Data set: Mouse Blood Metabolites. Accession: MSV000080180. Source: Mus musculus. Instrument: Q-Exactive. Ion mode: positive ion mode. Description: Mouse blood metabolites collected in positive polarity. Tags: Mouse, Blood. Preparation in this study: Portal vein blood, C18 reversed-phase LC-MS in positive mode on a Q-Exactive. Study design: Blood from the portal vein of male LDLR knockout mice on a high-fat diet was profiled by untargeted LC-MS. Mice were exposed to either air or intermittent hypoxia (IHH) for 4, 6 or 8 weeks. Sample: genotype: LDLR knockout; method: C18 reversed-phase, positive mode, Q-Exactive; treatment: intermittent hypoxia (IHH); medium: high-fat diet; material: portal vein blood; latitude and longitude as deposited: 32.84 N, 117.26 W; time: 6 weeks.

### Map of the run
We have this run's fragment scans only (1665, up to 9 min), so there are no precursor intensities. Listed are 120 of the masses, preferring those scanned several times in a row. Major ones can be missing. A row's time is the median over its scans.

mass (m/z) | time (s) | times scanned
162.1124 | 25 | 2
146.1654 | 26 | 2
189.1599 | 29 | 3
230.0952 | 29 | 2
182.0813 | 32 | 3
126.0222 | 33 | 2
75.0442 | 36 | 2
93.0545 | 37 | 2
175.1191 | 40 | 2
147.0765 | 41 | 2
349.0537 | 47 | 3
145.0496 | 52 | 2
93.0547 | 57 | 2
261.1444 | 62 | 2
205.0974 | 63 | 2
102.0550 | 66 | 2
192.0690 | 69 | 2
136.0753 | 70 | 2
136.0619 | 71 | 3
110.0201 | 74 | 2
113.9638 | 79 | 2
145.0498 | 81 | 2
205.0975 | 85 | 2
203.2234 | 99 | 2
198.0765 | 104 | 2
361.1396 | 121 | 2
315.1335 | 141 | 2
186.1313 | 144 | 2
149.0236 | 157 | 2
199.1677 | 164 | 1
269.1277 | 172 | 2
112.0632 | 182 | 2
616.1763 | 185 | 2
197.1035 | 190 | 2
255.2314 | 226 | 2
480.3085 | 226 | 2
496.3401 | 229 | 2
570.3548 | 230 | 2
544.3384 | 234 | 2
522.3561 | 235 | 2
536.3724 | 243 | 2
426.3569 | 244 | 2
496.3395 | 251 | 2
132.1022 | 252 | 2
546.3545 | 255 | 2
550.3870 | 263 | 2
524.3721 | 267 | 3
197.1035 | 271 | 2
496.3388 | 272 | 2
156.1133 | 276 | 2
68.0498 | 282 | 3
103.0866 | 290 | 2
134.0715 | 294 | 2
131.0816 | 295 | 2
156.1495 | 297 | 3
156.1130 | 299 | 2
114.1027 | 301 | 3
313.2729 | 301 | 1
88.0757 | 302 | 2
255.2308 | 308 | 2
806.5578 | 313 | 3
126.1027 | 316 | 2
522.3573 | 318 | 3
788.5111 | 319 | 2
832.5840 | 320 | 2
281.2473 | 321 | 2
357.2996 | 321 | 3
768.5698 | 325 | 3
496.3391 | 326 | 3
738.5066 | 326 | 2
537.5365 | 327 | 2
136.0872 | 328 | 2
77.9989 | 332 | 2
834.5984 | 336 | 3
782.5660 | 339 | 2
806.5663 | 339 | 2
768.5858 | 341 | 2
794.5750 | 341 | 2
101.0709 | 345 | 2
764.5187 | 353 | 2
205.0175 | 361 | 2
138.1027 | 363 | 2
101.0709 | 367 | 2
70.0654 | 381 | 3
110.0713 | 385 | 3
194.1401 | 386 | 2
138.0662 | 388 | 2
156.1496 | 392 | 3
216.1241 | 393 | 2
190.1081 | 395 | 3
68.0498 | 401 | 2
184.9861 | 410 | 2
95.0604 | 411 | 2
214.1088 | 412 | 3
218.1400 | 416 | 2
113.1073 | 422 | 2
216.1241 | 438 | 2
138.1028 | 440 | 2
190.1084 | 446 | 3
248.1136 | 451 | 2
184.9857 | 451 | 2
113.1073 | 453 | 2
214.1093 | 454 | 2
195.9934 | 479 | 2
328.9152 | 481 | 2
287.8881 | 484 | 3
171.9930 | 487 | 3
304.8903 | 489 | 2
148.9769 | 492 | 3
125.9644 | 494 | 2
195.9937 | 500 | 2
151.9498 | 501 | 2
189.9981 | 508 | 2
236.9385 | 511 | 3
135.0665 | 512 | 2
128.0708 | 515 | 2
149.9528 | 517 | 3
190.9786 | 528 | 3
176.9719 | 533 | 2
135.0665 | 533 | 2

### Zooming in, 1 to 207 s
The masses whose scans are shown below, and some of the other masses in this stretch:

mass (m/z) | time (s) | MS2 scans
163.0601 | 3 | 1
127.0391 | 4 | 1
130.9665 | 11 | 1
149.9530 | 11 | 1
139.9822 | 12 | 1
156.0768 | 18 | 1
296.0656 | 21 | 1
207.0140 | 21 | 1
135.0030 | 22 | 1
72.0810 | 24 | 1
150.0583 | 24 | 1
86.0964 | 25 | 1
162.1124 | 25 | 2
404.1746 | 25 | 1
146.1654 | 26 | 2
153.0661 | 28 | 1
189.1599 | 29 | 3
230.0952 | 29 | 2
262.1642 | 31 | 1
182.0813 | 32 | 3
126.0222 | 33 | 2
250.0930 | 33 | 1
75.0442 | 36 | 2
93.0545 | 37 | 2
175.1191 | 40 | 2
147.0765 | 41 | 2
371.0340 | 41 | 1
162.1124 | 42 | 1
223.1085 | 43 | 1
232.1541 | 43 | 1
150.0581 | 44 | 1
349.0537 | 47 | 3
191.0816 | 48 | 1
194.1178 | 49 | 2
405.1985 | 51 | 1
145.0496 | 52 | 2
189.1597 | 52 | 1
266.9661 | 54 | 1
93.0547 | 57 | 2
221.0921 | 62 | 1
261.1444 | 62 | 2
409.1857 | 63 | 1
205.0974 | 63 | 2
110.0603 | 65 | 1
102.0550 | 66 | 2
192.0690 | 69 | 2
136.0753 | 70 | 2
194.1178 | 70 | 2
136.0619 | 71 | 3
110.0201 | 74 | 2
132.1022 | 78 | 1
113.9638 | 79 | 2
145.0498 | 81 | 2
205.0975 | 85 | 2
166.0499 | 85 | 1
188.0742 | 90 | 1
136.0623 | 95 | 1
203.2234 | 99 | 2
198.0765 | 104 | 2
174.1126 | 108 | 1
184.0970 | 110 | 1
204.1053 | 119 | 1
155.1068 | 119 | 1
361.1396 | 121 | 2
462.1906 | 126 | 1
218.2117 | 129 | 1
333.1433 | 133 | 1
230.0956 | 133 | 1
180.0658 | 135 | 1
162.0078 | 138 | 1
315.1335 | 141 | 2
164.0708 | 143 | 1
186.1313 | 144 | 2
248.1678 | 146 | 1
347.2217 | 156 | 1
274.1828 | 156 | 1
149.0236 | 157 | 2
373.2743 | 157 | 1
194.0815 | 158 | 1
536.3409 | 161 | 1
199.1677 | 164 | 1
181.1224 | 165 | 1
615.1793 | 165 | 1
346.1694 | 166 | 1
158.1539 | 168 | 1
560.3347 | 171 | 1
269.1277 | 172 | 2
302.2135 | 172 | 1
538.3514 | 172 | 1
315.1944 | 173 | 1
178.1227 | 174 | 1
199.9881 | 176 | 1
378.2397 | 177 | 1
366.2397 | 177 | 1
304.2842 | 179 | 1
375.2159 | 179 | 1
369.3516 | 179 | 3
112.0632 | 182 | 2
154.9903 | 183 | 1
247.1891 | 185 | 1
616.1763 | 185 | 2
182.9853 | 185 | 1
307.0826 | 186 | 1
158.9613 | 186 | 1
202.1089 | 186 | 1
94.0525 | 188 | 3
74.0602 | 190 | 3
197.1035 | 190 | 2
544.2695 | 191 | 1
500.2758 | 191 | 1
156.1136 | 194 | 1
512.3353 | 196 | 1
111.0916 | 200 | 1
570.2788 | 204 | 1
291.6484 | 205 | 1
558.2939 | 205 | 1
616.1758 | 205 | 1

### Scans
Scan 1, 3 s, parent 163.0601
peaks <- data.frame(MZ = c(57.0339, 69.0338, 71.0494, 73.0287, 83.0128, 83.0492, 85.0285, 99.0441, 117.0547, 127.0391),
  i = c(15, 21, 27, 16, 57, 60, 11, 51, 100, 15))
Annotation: Ion formula C6H11O5+; adduct and structure open. (p = 1.00).
Annotated peaks: 57.0339: C3H5O+ | 69.0338: C4H5O+ loss of C2H6O4 | 71.0494: C4H7O+ loss of C2H4O4 | 73.0287: C3H5O2+ loss of C3H6O3 | 83.0128: C4H3O2+ | 83.0492: C5H7O+ loss of CH4O4 | 85.0285: C4H5O2+ loss of C2H6O3 | 99.0441: C5H7O2+ loss of CH2O2 + H2O | 117.0547: C5H9O3+ loss of CH2O2 | 127.0391: C6H7O3+ loss of 2 H2O

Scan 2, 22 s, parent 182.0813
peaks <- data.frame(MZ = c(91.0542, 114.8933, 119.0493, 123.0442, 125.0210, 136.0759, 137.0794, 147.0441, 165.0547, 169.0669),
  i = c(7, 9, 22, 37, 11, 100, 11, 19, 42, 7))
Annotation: Tyrosine, C9H11NO3, [M+H]+, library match (level 2). SMILES NC(Cc1ccc(O)cc1)C(=O)O Regioisomers cannot be ruled out by MS2.
Annotated peaks: 91.0542: C7H7+ loss of C2H5NO3 | 119.0493: C8H7O+ loss of CH5NO2 | 123.0442: C7H7O2+ loss of C2H5NO | 136.0759: C8H10NO+ loss of CH2O2 | 147.0441: C9H7O2+ loss of H2O + NH3 | 165.0547: C9H9O3+ loss of NH3

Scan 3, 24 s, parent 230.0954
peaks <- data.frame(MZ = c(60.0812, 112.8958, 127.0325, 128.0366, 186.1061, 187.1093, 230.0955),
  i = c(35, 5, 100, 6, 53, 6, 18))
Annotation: C9H15N3O2S, seen as [M+H]+. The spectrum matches Ergothioneine, C[N+](C)(C)C(Cc1c[nH]c(=S)[nH]1)C(=O)[O-] (MSI level 2). Regioisomers cannot be ruled out by MS2.
Annotated peaks: 60.0812: C3H10N+ protonated trimethylamine | 127.0325: C5H7N2S+ | 186.1061: C8H16N3S+ loss of CO2 | 230.0955: C9H16N3O2S+ precursor

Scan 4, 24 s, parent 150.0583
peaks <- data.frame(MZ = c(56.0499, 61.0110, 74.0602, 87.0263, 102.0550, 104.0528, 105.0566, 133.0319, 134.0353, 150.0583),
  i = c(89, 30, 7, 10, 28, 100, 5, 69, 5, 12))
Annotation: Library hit: Methionine; C5H11NO2S; [M+H]+; CSCCC(N)C(=O)O. Regioisomers cannot be ruled out by MS2.
Annotated peaks: 56.0499: C3H6N+ loss of C2H6O2S | 61.0110: C2H5S+ loss of C3H7NO2 | 74.0602: C3H8NO+ loss of C2H4OS | 87.0263: C4H7S+ loss of CH5NO2 | 102.0550: C4H8NO2+ loss of CH4S | 104.0528: C4H10NS+ loss of CH2O2 | 133.0319: C5H9O2S+ loss of NH3 | 150.0583: C5H12NO2S+ precursor

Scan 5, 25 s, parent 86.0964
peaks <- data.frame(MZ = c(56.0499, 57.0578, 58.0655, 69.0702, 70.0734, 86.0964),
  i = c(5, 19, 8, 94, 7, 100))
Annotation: Ion formula C5H12N+; adduct and structure open. (p = 1.00).
Annotated peaks: 56.0499: C3H6N+ loss of C2H6 | 58.0655: C3H8N+ loss of C2H4 | 69.0702: C5H9+ loss of NH3 | 86.0964: C5H12N+ precursor

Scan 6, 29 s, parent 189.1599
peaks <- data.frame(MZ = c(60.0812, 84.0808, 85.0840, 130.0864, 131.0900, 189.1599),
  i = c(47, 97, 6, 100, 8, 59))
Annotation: [M+H]+ of Nepsilon,nepsilon,nepsilon-trimethyllysine (C9H20N2O2); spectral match. C[N+](C)(C)CCCCC(N)C(=O)[O-].
Annotated peaks: 60.0812: C3H10N+ protonated trimethylamine | 84.0808: C5H10N+ | 130.0864: C6H12NO2+ loss of C3H9N | 189.1599: C9H21N2O2+ precursor

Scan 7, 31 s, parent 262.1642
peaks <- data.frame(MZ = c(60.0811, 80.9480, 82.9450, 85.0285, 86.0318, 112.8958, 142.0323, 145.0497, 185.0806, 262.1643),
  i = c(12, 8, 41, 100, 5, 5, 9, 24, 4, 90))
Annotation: Level 3: CAR 5:0;O | C12H23NO5 | [M+H]+.
Annotated peaks: 60.0811: C3H10N+ | 85.0285: C4H5O2+ | 145.0497: C6H9O4+ | 185.0806: C9H13O4+ | 262.1643: C12H24NO5+ precursor

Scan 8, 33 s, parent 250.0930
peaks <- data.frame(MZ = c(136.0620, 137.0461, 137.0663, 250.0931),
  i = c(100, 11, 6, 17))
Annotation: Ion formula C10H12N5O3+; adduct and structure open. (p = 1.00).
Annotated peaks: 136.0620: C5H6N5+ | 137.0461: C5H5N4O+ | 250.0931: C10H12N5O3+ precursor

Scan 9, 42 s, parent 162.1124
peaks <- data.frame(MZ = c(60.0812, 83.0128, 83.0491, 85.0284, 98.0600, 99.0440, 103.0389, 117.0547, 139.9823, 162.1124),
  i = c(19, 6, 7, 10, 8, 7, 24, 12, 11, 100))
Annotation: Ion formula C7H16NO3+; adduct and structure open. (p = 1.00).
Annotated peaks: 60.0812: C3H10N+ | 83.0128: C4H3O2+ | 83.0491: C5H7O+ | 85.0284: C4H5O2+ | 98.0600: C5H8NO+ | 99.0440: C5H7O2+ | 103.0389: C4H7O3+ loss of C3H9N | 117.0547: C5H9O3+ loss of C2H7N | 162.1124: C7H16NO3+ precursor

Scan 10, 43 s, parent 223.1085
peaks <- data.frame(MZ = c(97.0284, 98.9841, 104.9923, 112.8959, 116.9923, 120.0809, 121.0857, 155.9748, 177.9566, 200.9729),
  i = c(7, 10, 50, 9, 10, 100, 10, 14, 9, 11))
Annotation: C11H15N2O3+; most likely C11H14N2O3 as [M+H]+. No structure assigned. (p = 0.90).
Chance of each structure for C11H14N2O3 [M+H]+: Glycyl-phenylalanine, NCC(=O)NC(Cc1ccccc1)C(=O)O 0.11 | something else 0.89
Annotated peaks: 97.0284: C5H5O2+ | 120.0809: C8H10N+

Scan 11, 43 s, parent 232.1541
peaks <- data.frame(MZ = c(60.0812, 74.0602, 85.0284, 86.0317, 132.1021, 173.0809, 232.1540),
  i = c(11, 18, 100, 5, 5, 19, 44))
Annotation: [M+H]+ of CAR 4:0, C11H21NO4 (rule-based lipid annotation).
Annotated peaks: 60.0812: C3H10N+ | 74.0602: C3H8NO+ | 85.0284: C4H5O2+ | 132.1021: C6H14NO2+ | 173.0809: C8H13O4+ loss of C3H9N | 232.1540: C11H22NO4+ precursor

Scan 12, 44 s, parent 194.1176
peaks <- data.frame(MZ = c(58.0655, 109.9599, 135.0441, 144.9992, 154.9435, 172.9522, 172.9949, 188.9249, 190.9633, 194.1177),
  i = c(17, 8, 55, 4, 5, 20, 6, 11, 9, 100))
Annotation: C11H16NO2+; most likely C11H15NO2 as [M+H]+. No structure assigned. (p = 0.90).
Annotated peaks: 58.0655: C3H8N+ | 135.0441: C8H7O2+ loss of C3H9N | 194.1177: C11H16NO2+ precursor

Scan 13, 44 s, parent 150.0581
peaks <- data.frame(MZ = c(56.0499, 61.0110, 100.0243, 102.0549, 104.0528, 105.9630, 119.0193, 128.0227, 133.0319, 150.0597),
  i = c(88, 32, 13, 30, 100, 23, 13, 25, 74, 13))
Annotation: Tentative: Methionine (C5H11NO2S, [M+H]+), CSCCC(N)C(=O)O, or a close isomer.
Annotated peaks: 56.0499: C3H6N+ loss of C2H6O2S | 61.0110: C2H5S+ loss of C3H7NO2 | 102.0549: C4H8NO2+ loss of CH4S | 104.0528: C4H10NS+ loss of CH2O2 | 133.0319: C5H9O2S+ loss of NH3 | 150.0597: C5H12NO2S+ precursor

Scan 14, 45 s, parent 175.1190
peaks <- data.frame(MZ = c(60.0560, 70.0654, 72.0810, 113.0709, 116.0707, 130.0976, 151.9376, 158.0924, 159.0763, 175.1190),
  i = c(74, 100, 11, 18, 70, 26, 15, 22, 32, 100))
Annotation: Level 3: C6H14N4O2 | [M+H]+ | Arginine or isomer | N=C(N)NCCCC(N)C(=O)O.
Annotated peaks: 70.0654: C4H8N+ | 72.0810: C4H10N+ | 113.0709: C5H9N2O+ loss of CH6N2O | 116.0707: C5H10NO2+ loss of CH5N3 | 130.0976: C5H12N3O+ loss of CH3NO | 158.0924: C6H12N3O2+ loss of NH3 | 175.1190: C6H15N4O2+ precursor

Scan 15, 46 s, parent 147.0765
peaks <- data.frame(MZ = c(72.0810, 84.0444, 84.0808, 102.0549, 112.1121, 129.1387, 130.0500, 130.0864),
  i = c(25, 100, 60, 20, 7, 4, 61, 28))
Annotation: Glutamine, NC(=O)CCC(N)C(=O)O; C5H10N2O3, [M+H]+. No standard was run. (p = 0.91).
Chance of each structure for C5H10N2O3 [M+H]+: Glutamine, NC(=O)CCC(N)C(=O)O 0.91 | something else 0.09
Annotated peaks: 72.0810: C4H10N+ loss of CHNO3 | 84.0444: C4H6NO+ loss of CH5NO2 | 102.0549: C4H8NO2+ loss of CH3NO | 130.0500: C5H8NO3+ loss of NH3

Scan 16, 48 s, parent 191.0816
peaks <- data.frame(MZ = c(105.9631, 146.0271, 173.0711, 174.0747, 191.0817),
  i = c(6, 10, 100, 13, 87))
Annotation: C10H11N2O2+; most likely C10H10N2O2 as [M+H]+. No structure assigned. (p = 0.95).
Chance of each structure for C10H10N2O2 [M+H]+: Procodazole, O=C(O)CCc1nc2ccccc2[nH]1 0.25 | 2-[(1S)-1-hydroxyethyl]-1H-quinazolin-4-one, CC(O)c1nc(O)c2ccccc2n1 0.03 | something else 0.72
Annotated peaks: 173.0711: C10H9N2O+ loss of H2O | 191.0817: C10H11N2O2+ precursor

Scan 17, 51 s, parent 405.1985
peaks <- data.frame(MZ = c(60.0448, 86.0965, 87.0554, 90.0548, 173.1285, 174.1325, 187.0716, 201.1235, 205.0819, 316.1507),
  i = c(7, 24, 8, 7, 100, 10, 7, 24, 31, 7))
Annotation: C16H29N4O8+; most likely C16H28N4O8 as [M+H]+. No structure assigned. (p = 1.00).
Chance of each structure for C16H28N4O8 [M+H]+: CC(C)CC(NC(=O)C(N)CO)C(=O)NC(CC(=O)O)C(=O)NC(C)C(=O)O (in silico) 0.17 | something else 0.83
Annotated peaks: 60.0448: C2H6NO+ | 86.0965: C5H12N+ | 87.0554: C3H7N2O+ | 90.0548: C3H8NO2+ | 173.1285: C8H17N2O2+ | 187.0716: C7H11N2O4+ | 201.1235: C9H17N2O3+ | 205.0819: C7H13N2O5+ | 316.1507: C13H22N3O6+ loss of C3H7NO2

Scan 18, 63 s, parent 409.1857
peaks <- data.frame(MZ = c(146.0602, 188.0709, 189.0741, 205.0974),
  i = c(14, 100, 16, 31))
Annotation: Ion formula C22H25N4O4+; adduct and structure open. (p = 0.99).
Annotated peaks: 146.0602: C9H8NO+ | 188.0709: C11H10NO2+ | 205.0974: C11H13N2O2+

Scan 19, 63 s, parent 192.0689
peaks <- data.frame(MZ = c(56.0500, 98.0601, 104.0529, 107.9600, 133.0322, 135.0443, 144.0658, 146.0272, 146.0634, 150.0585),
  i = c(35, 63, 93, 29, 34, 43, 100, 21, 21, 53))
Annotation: Putatively N-acetyl-dl-methionine (C7H13NO3S, [M+H]+): C(C)(=O)NC(CCSC)C(=O)O A positional isomer or stereoisomer could give the same spectrum.
Annotated peaks: 56.0500: C3H6N+ | 98.0601: C5H8NO+ loss of C2H6O2S | 104.0529: C4H10NS+ loss of C3H4O3 | 133.0322: C5H9O2S+ (piece *C(CCSC)C(=O)O) | 144.0658: C6H10NO3+ loss of CH4S | 146.0272: C5H8NO2S+ loss of C2H6O | 146.0634: C6H12NOS+ loss of CH2O2 | 150.0585: C5H12NO2S+ loss of C2H2O

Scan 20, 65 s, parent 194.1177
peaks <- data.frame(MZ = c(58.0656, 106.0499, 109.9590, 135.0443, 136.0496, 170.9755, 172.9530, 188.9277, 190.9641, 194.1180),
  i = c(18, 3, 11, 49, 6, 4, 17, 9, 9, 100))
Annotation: Ion formula C11H16NO2+; adduct and structure open. (p = 0.99).
Annotated peaks: 58.0656: C3H8N+ | 135.0443: C8H7O2+ loss of C3H9N | 194.1180: C11H16NO2+ precursor

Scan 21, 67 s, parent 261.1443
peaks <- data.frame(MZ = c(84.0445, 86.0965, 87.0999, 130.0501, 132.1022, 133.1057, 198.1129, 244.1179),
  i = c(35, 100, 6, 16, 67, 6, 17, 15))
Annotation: Level 2: gamma-Glutamylleucine | C11H20N2O5 | [M+H]+ | CC(C)CC(N=C(O)CCC(N)C(=O)O)C(=O)O No standard was run, so an isomer is possible.
Annotated peaks: 84.0445: C4H6NO+ | 86.0965: C5H12N+ | 130.0501: C5H8NO3+ | 132.1022: C6H14NO2+ | 198.1129: C10H16NO3+ loss of CH5NO2 | 244.1179: C11H18NO5+ loss of NH3

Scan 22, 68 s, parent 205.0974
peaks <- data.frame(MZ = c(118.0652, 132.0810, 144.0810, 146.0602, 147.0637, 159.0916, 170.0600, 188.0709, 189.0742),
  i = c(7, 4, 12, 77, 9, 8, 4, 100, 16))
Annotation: Tryptophan, C11H12N2O2, [M+H]+, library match (level 2). SMILES c12ccccc1c(CC(N)C(=O)O)c[nH]2 The isomer O=C(O)CNCc1c[nH]c2ccccc12 fits about as well.
Annotated peaks: 118.0652: C8H8N+ loss of C3H5NO2 | 132.0810: C9H10N+ loss of C2H3NO2 | 144.0810: C10H10N+ loss of CH3NO2 | 146.0602: C9H8NO+ loss of C2H5NO | 159.0916: C10H11N2+ loss of CH2O2 | 170.0600: C11H8NO+ loss of H2O + NH3 | 188.0709: C11H10NO2+ loss of NH3

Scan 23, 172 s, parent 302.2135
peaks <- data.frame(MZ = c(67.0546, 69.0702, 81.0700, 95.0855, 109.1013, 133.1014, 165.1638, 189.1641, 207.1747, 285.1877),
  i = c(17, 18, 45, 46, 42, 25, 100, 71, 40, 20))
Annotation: Ion formula probably C16H32NO2S+. (p = 0.81).
Annotated peaks: 67.0546: C5H7+ | 69.0702: C5H9+ | 81.0700: C6H9+ | 95.0855: C7H11+ | 109.1013: C8H13+ | 133.1014: C10H13+ | 165.1638: C12H21+ | 189.1641: C14H21+ | 207.1747: C14H23O+ | 285.1877: C16H29O2S+ loss of NH3

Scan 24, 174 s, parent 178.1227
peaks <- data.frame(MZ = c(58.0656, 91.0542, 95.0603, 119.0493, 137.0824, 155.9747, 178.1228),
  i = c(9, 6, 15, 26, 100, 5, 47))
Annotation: C11H16NO+; most likely C11H15NO as [M+H]+. No structure assigned. This scan alone may not settle the call. (p = 0.71).
Annotated peaks: 58.0656: C3H8N+ | 91.0542: C7H7+ loss of C4H9NO | 119.0493: C8H7O+ loss of C3H9N | 178.1228: C11H16NO+ precursor

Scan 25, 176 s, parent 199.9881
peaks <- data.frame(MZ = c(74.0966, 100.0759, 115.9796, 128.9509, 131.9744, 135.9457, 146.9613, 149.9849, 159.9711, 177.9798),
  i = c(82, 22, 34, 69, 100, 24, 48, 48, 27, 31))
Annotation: Reads as inorganic or metal-containing ion. (p = 0.80)

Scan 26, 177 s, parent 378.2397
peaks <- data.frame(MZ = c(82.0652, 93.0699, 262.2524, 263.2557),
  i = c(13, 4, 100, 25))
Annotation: Ion formula C18H37NO5P+; adduct and structure open.

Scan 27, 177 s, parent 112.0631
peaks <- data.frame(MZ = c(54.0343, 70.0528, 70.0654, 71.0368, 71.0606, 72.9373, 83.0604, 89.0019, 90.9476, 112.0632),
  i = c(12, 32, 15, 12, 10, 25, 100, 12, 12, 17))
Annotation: Precursor loses C2H2O to 70.0528. Small ions: 83.0604 C4H7N2+, 71.0606 C3H7N2+, 70.0654 C4H8N+, 54.0343 C3H4N+.

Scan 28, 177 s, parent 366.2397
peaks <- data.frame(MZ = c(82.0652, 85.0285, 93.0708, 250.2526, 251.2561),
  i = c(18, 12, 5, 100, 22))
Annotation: C17H37NO5P+; most likely C17H36NO5P as [M+H]+. No structure assigned.

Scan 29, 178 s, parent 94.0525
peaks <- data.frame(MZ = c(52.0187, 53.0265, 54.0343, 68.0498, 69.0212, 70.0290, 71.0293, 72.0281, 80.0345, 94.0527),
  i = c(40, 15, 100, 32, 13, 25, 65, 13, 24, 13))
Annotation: Small ions: 54.0343 C3H4N+, 52.0187 C3H2N+.

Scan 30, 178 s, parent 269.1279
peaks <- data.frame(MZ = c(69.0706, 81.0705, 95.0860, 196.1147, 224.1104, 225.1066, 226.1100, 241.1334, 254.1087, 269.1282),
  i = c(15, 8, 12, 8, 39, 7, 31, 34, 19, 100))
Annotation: Ion formula probably C16H17N2O2+. (p = 0.86).
Annotated peaks: 69.0706: C5H9+ | 81.0705: C6H9+ | 95.0860: C7H11+ | 241.1334: C15H17N2O+ loss of CO | 269.1282: C16H17N2O2+ precursor

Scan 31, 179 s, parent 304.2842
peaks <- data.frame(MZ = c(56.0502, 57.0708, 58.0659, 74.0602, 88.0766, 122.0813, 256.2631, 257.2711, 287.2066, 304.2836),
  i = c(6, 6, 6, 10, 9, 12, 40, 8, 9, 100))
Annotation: Ion formula probably C17H38NO3+. (p = 0.77).
Annotated peaks: 56.0502: C3H6N+ | 57.0708: C4H9+ | 58.0659: C3H8N+ | 74.0602: C3H8NO+ | 88.0766: C4H10NO+ | 122.0813: C4H12NO3+ | 256.2631: C16H34NO+ loss of CH4O2 | 304.2836: C17H38NO3+ precursor

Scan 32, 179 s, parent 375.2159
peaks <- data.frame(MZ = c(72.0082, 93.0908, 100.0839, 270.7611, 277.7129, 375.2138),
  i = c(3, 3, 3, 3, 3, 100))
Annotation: Ion formula probably C20H32NaO5+. This scan alone may not settle the call.

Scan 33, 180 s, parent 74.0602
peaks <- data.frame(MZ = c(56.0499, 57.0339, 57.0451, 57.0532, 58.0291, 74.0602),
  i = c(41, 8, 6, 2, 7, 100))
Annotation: C3H8NO+; most likely C3H7NO as [M+H]+. No structure assigned. (p = 0.96).
Chance of each structure for C3H7NO [M+H]+: Aminoacetone, CC(=O)CN 0.42 | Acetone oxime, CC(C)=NO 0.06 | N-Methylacetamide, CNC(C)=O 0.03 | 3-Aminopropanal, NCCC=O 0.03 | something else 0.46
Annotated peaks: 56.0499: C3H6N+ loss of H2O | 57.0339: C3H5O+ loss of NH3 | 58.0291: C2H4NO+ loss of CH4 | 74.0602: C3H8NO+ precursor

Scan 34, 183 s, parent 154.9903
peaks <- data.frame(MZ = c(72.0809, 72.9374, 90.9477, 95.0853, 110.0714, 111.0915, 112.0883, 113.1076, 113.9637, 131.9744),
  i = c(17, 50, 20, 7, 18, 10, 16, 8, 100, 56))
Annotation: Probably not a sample metabolite as such: iron adduct ion, FeC4H7N2O+. (p = 0.90)

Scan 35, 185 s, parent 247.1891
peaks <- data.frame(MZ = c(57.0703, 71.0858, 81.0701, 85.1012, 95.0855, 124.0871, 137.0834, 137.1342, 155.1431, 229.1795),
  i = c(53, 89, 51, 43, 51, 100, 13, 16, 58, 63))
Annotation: Probably MG 10:0, C13H26O4, as [M+H]+. (p = 0.84).
Annotated peaks: 57.0703: C4H9+ | 71.0858: C5H11+ | 81.0701: C6H9+ | 85.1012: C6H13+ | 95.0855: C7H11+ | 155.1431: C10H19O+ loss of C3H8O3 | 229.1795: C13H25O3+ loss of H2O

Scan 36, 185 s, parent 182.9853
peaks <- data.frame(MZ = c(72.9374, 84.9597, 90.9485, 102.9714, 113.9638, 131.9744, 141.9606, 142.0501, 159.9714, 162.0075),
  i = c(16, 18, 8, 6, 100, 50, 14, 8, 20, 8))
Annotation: Reads as inorganic or metal-containing ion. (p = 0.80)

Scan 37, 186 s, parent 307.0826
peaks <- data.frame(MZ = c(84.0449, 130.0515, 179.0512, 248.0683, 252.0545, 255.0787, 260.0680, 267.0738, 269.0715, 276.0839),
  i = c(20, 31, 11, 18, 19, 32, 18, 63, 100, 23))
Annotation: Small ions: 84.0449 C4H6NO+. Possible markers: 84.0449 (glutamate or glutamine fragment).

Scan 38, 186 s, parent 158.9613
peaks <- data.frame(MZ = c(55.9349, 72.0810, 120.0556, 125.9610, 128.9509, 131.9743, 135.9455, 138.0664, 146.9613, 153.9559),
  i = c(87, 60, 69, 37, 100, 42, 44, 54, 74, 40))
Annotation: Precursor loses CH2O to 128.9509.

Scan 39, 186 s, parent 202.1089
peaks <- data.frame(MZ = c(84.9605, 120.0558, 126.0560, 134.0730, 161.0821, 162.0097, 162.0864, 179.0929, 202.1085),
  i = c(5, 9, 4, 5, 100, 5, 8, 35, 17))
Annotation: Ion formula C10H12N5+; adduct and structure open. This scan alone may not settle the call. (p = 0.92).
Annotated peaks: 120.0558: C6H6N3+ loss of C4H6N2 | 161.0821: C8H9N4+ loss of C2H3N | 202.1085: C10H12N5+ precursor

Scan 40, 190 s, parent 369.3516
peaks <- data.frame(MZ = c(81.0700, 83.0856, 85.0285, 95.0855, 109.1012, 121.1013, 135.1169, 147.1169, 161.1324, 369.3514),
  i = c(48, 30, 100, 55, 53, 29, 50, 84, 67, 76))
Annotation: Ion formula C27H45+; adduct and structure open. (p = 0.92).
Annotated peaks: 81.0700: C6H9+ | 83.0856: C6H11+ | 95.0855: C7H11+ | 109.1012: C8H13+ | 121.1013: C9H13+ | 135.1169: C10H15+ | 147.1169: C11H15+ | 161.1324: C12H17+ | 369.3514: C27H45+ precursor

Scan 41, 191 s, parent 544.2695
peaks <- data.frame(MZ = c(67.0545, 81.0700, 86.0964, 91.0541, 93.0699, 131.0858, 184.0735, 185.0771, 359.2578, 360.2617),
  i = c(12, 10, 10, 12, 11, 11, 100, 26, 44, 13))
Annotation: Ion formula probably C24H44NNaO9P+. This ion alone may not settle the call. (p = 0.59).
Annotated peaks: 67.0545: C5H7+ | 81.0700: C6H9+ | 86.0964: C5H12N+ | 91.0541: C7H7+ | 93.0699: C7H9+ | 131.0858: C10H11+

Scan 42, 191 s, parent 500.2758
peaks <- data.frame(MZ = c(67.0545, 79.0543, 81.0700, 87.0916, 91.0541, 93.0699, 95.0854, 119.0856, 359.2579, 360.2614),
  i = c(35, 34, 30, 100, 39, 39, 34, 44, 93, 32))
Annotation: Ion formula C25H43NO7P+; adduct and structure open. (p = 1.00).
Annotated peaks: 67.0545: C5H7+ | 79.0543: C6H7+ | 81.0700: C6H9+ | 91.0541: C7H7+ | 93.0699: C7H9+ | 95.0854: C7H11+ | 119.0856: C9H11+ | 359.2579: C23H35O3+

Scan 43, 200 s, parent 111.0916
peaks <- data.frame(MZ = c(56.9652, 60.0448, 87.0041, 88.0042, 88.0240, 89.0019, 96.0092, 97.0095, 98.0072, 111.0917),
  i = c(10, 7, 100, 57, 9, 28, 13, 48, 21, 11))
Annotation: Ion formula C6H11N2+; adduct and structure open. This scan alone may not settle the call. Some main peaks are unassigned, so the spectrum may be mixed.

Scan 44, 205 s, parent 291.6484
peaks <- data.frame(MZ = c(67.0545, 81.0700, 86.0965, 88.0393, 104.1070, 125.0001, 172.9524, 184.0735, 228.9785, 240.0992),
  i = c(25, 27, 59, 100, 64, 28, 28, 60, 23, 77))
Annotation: Small ions: 88.0393 C3H6NO2+, 86.0965 C5H12N+, 81.0700 C6H9+, 67.0545 C5H7+.

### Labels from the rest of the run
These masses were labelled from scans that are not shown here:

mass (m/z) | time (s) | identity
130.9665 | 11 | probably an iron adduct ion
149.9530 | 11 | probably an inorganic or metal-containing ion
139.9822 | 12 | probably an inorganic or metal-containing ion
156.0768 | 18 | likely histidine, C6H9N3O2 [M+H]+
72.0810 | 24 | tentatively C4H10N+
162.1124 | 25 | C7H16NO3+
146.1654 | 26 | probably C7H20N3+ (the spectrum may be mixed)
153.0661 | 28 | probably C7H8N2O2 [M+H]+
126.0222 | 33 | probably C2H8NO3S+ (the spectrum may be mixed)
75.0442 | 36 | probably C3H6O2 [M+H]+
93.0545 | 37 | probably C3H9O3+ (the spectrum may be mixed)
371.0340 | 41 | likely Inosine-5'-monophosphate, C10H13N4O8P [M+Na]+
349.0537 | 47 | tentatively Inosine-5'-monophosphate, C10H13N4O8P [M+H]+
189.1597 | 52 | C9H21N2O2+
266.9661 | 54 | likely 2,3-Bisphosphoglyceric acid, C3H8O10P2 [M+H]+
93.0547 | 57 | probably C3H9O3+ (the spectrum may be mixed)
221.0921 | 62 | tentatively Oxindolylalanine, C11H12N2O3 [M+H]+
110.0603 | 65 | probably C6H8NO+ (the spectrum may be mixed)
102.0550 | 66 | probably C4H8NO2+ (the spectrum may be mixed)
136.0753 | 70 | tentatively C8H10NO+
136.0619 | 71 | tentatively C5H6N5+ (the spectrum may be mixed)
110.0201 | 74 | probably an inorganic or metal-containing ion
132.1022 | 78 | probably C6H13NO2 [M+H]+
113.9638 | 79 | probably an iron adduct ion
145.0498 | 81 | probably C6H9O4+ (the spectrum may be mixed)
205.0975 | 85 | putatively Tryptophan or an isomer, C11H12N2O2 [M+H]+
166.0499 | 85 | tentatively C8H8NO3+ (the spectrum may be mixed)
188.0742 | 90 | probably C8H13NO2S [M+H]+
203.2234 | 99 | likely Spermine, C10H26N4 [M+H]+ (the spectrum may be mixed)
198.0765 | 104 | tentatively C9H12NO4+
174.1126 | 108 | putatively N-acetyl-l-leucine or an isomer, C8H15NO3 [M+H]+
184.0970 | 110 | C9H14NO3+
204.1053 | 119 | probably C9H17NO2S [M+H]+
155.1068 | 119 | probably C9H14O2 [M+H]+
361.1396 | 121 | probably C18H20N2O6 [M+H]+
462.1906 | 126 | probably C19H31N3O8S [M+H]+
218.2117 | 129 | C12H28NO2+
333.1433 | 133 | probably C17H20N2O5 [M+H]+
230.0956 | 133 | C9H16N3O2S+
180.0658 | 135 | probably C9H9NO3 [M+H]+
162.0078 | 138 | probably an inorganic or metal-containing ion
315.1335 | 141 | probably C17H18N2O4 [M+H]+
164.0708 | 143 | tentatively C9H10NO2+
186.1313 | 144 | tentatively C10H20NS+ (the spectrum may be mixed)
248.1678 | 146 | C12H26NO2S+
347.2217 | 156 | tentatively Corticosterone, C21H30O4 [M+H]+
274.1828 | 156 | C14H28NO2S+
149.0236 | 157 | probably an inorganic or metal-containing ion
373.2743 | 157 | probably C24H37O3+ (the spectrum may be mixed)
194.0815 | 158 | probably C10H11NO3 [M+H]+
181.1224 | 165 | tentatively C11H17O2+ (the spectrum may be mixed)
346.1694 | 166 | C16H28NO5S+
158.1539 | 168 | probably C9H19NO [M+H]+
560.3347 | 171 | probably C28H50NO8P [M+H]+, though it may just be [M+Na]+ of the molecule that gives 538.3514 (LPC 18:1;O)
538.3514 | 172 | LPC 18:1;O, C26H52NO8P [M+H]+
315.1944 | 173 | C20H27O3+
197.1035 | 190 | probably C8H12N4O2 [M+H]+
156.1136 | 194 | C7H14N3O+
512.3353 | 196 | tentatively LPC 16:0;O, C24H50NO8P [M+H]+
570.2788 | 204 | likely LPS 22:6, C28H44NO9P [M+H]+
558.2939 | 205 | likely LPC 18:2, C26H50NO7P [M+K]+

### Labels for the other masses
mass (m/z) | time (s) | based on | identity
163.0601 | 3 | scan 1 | C6H11O5+
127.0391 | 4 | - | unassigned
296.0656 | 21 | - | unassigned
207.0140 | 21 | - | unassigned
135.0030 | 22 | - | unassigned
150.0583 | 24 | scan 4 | putatively Methionine, C5H11NO2S [M+H]+
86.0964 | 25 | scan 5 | C5H12N+
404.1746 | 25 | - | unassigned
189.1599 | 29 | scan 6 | putatively Nepsilon,nepsilon,nepsilon-trimethyllysine, C9H20N2O2 [M+H]+
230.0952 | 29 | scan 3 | putatively Ergothioneine, C9H15N3O2S [M+H]+
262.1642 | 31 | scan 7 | CAR 5:0;O, C12H23NO5 [M+H]+
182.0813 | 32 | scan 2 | putatively Tyrosine, C9H11NO3 [M+H]+
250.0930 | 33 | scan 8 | C10H12N5O3+
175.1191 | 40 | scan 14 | tentatively Arginine or an isomer, C6H14N4O2 [M+H]+
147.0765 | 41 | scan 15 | Glutamine, C5H10N2O3 [M+H]+
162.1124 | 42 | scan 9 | C7H16NO3+
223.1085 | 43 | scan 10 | probably C11H14N2O3 [M+H]+
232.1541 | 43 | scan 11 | CAR 4:0, C11H21NO4 [M+H]+
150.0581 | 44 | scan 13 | tentatively Methionine or an isomer, C5H11NO2S [M+H]+
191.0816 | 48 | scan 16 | probably C10H10N2O2 [M+H]+
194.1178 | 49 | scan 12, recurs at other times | probably C11H15NO2 [M+H]+ (perhaps background, or a peak's tail)
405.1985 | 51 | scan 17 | probably C16H28N4O8 [M+H]+
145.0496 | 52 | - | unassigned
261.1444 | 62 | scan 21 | putatively gamma-Glutamylleucine or an isomer, C11H20N2O5 [M+H]+
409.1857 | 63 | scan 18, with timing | probably [2M+H]+ of the molecule that gives 205.0974 (putatively Tryptophan or an isomer)
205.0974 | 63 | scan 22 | putatively Tryptophan or an isomer, C11H12N2O2 [M+H]+
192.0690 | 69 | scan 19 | putatively N-acetyl-dl-methionine, C7H13NO3S [M+H]+
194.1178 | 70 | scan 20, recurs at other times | C11H16NO2+ (perhaps background, or a peak's tail)
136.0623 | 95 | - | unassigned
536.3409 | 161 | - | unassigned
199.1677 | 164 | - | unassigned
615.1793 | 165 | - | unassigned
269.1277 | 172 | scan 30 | tentatively C16H17N2O2+
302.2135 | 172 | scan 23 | tentatively C16H32NO2S+
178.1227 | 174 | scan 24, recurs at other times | probably C11H15NO [M+H]+ (perhaps background, or a peak's tail)
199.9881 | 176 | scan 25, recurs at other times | probably an inorganic or metal-containing ion (perhaps background, or a peak's tail)
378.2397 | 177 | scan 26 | probably C18H37NO5P+
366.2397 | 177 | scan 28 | probably C17H36NO5P [M+H]+
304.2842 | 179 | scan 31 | tentatively C17H38NO3+
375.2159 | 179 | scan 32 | tentatively C20H32NaO5+
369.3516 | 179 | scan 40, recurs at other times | C27H45+ (perhaps background, or a peak's tail)
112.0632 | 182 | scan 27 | unassigned
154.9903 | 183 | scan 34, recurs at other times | probably an iron adduct ion (perhaps background, or a peak's tail)
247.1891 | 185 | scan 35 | likely MG 10:0, C13H26O4 [M+H]+
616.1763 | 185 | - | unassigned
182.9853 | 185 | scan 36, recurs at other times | probably an inorganic or metal-containing ion (perhaps background, or a peak's tail)
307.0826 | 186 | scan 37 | unassigned
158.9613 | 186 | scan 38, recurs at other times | unassigned (perhaps background, or a peak's tail)
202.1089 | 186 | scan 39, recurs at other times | probably C10H12N5+ (perhaps background, or a peak's tail)
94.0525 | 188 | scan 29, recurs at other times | unassigned (perhaps background, or a peak's tail)
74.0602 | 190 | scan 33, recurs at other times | probably C3H7NO [M+H]+ (perhaps background, or a peak's tail)
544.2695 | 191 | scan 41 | tentatively C24H44NNaO9P+
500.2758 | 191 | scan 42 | C25H43NO7P+
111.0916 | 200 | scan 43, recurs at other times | probably C6H11N2+ (the spectrum may be mixed) (perhaps background, or a peak's tail)
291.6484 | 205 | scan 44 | unassigned
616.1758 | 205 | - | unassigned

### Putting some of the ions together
- At 63 s, 2 masses probably come from one molecule, putatively Tryptophan or an isomer (C11H12N2O2): 205.0974 [M+H]+ and 409.1857 [2M+H]+.